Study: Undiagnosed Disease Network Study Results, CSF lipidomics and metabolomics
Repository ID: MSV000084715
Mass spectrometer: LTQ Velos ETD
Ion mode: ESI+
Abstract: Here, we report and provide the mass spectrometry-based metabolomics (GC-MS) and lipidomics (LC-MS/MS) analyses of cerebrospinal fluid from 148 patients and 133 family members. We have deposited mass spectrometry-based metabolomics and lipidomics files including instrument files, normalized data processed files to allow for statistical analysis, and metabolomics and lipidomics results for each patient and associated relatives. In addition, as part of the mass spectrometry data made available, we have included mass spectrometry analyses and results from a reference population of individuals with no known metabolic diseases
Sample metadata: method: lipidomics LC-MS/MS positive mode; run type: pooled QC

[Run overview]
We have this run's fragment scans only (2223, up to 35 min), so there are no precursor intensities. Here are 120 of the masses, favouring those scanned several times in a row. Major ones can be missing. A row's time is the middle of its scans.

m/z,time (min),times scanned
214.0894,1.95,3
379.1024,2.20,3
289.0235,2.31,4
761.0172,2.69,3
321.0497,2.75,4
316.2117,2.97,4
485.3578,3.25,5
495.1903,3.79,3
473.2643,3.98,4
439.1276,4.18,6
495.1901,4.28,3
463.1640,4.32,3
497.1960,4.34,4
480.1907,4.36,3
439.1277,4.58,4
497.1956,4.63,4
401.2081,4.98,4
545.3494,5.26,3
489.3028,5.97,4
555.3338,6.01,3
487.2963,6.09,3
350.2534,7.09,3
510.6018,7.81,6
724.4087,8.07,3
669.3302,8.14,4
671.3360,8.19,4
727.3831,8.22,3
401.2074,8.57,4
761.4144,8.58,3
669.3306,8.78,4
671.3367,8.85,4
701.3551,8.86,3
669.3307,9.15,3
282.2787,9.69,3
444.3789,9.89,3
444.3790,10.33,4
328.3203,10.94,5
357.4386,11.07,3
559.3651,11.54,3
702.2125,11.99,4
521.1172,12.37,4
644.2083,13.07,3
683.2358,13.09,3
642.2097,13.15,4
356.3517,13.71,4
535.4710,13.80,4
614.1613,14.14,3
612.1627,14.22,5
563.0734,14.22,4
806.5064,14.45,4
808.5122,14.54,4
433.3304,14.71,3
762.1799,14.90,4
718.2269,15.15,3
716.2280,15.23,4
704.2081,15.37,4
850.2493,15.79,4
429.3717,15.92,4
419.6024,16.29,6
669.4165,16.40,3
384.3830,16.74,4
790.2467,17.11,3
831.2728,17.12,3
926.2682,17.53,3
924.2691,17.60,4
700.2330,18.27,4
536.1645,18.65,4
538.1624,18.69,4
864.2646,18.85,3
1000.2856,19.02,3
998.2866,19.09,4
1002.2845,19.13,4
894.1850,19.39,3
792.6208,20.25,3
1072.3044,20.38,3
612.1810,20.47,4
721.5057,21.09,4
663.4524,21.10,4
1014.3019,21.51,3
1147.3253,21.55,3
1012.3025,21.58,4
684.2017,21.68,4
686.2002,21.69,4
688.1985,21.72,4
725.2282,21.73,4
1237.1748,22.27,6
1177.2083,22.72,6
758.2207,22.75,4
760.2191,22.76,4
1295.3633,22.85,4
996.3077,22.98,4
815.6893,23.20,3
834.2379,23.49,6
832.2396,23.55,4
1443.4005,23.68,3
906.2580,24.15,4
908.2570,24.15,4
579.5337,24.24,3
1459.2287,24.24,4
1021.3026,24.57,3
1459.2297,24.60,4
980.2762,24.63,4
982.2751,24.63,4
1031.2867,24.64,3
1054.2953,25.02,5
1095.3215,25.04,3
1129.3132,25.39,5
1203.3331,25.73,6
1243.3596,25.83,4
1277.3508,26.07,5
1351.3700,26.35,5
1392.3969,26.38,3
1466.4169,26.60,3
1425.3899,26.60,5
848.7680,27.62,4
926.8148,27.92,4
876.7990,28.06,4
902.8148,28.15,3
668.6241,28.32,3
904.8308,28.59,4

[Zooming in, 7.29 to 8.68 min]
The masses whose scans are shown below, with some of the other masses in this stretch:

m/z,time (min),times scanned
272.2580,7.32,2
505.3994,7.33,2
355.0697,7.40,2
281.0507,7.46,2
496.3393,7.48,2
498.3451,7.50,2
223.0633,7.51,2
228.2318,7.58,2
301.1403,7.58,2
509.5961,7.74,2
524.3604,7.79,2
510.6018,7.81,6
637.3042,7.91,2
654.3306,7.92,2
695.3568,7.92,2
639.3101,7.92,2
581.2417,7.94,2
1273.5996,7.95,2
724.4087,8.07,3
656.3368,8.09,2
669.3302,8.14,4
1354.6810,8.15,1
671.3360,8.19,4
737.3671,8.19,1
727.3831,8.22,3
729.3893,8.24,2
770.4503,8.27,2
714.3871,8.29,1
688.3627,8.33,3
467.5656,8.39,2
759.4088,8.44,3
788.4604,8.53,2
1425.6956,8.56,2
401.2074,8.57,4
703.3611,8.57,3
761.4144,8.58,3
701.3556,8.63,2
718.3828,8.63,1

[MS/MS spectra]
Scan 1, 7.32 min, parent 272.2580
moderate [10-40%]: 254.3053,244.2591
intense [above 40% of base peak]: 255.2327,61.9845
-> The ion is C16H34NO2+. Estimated probability 0.97.
Peaks: 255.2327 C16H31O2+ (NH3 lost)

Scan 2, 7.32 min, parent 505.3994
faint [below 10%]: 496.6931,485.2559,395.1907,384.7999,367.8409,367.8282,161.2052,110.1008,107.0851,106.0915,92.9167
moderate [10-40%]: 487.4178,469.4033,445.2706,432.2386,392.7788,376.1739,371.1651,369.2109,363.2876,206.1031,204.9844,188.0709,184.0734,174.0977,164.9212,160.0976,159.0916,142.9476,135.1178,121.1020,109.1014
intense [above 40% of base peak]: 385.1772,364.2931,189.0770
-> Fragments with one fitting formula: 159.0916 C10H11N2+, 109.1014 C8H13+, 107.0851 C8H11+.

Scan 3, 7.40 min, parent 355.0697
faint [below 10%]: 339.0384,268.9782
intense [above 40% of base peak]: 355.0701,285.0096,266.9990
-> Likely siloxane background ion. Estimated probability 0.95.

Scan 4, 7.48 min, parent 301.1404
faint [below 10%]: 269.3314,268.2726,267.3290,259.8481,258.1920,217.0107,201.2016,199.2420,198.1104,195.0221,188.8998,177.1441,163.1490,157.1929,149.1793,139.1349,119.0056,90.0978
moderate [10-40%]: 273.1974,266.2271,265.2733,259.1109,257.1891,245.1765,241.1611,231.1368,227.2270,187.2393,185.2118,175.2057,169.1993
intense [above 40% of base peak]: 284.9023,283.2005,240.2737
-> Ion formula probably C16H22NaO4+.

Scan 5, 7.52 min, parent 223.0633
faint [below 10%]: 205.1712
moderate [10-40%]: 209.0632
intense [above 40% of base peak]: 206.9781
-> Likely siloxane background ion. This scan alone may not settle the call. Estimated probability 0.93.

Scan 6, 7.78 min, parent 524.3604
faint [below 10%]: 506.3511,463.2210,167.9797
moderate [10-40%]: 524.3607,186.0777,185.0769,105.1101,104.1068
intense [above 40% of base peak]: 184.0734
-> Ion formula probably C26H53NO7P+. The selected precursor is its M+2 isotope peak. Estimated probability 0.66.

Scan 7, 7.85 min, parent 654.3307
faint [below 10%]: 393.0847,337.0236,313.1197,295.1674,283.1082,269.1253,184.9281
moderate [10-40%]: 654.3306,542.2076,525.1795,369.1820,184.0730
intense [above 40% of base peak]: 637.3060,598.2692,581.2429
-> Ion formula probably C33H54NO8P2+. This scan alone may not settle the call. Estimated probability 0.71.
Peaks: 184.0730 C5H15NO4P+ | 283.1082 C14H20O4P+ | 313.1197 C15H22O5P+ | 337.0236 C11H15O8P2+ | 369.1820 C19H30O5P+ | 393.0847 C15H23O8P2+ | 525.1795 C25H35O8P2+ | 542.2076 C25H38NO8P2+ | 581.2429 C29H43O8P2+ (C4H11N lost) | 598.2692 C29H46NO8P2+ (C4H8 lost) | 637.3060 C33H51O8P2+ (NH3 lost) | 654.3306 C33H54NO8P2+ precursor

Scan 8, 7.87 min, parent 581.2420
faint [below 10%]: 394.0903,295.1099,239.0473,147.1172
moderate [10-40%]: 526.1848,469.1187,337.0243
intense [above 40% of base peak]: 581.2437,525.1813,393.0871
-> Precursor loses C4H8 to 525.1813. Fragments with one fitting formula: 147.1172 C11H15+.

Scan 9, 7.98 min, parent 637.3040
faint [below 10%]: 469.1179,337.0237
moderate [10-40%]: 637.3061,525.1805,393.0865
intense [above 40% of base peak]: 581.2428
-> Ion formula probably C33H51O8P2+. This ion alone may not settle the call. Estimated probability 0.74.
Peaks: 337.0237 C11H15O8P2+ | 393.0865 C15H23O8P2+ | 469.1179 C21H27O8P2+ | 525.1805 C25H35O8P2+ | 581.2428 C29H43O8P2+ (C4H8 lost) | 637.3061 C33H51O8P2+ precursor

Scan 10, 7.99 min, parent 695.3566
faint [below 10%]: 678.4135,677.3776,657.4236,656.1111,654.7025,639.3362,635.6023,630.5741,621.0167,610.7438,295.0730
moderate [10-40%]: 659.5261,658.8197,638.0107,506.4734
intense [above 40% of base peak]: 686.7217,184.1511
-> Ion formula probably C35H57N2O8P2+. This ion alone may not settle the call. Some main peaks are unassigned, so the spectrum may be mixed.

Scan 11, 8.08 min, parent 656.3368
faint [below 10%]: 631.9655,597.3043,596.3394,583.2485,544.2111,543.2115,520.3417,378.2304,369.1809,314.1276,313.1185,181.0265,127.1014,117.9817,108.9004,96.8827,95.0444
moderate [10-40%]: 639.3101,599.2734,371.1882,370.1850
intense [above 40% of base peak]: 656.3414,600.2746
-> Precursor loses NH3 to 639.3101, C4H8 to 600.2746.

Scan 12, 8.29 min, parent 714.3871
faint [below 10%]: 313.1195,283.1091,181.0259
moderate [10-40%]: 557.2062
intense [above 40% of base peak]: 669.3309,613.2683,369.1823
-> Precursor loses C2H7N to 669.3309. Tentative formulas, best first: C30H61NNaO16+, score 0.17.

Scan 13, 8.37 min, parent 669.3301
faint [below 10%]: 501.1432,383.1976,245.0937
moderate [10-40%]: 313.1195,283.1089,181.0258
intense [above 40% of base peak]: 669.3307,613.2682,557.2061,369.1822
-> Precursor loses C4H8 to 613.2682. Tentative formulas, best first: C41H46N2NaO5+, score 0.17.

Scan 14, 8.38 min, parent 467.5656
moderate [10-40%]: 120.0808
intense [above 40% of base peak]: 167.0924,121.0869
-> Fragments with one fitting formula: 167.0924 C7H11N4O+, 120.0808 C8H10N+. Commonly read as 120.0808 (phenylalanine immonium), though other structures fit.

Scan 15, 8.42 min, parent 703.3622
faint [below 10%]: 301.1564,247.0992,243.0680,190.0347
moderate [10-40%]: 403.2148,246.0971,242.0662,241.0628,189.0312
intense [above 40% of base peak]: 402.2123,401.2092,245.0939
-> Ion formula probably C35H59O10P2+. The selected precursor is its M+2 isotope peak. Estimated probability 0.68.

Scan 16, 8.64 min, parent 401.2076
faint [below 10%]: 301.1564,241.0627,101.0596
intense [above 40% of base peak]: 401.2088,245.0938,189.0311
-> Tentative formulas, best first: C20H34O6P+, score 0.53; C25H30NaO3+, score 0.08. If C20H34O6P+: fragments: 245.0938 C11H18O4P+, 241.0627 C11H14O4P+, 189.0311 C7H10O4P+, 101.0596 C5H9O2+.

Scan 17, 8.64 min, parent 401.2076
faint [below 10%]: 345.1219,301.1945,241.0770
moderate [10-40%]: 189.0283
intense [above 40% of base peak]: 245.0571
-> Ion formula probably C22H34KO4+. This ion alone may not settle the call. Estimated probability 0.66.
Peaks: 245.0571 C12H14KO3+

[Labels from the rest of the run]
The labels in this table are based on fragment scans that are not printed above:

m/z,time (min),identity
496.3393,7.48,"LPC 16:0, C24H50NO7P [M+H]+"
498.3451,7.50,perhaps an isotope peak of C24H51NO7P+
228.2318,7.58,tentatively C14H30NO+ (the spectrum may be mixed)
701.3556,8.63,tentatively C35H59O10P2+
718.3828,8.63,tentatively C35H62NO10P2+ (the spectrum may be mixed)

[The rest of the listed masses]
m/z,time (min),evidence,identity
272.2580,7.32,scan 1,C16H34NO2+
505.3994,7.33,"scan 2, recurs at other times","unlabelled (perhaps background, or a peak's tail)"
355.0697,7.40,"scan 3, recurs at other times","probably a siloxane background ion (perhaps background, or a peak's tail)"
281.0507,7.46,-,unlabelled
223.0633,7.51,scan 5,probably a siloxane background ion
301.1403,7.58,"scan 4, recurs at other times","tentatively C16H22NaO4+ (perhaps background, or a peak's tail)"
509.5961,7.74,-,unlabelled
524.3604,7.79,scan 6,perhaps an isotope peak of C26H53NO7P+
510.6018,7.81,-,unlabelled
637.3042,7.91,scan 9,tentatively C33H51O8P2+
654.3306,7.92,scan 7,tentatively C33H54NO8P2+
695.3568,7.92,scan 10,tentatively C35H57N2O8P2+ (the spectrum may be mixed)
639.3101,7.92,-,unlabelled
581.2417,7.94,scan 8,unlabelled
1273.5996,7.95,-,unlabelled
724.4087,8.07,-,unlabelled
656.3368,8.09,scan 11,unlabelled
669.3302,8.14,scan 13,unlabelled
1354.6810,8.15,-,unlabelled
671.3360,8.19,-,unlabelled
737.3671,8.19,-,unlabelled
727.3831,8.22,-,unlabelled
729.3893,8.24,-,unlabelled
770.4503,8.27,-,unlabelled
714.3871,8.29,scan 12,unlabelled
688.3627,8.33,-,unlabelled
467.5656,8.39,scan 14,unlabelled
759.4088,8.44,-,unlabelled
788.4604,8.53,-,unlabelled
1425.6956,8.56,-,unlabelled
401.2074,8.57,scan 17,tentatively C22H34KO4+
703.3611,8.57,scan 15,perhaps an isotope peak of C35H59O10P2+
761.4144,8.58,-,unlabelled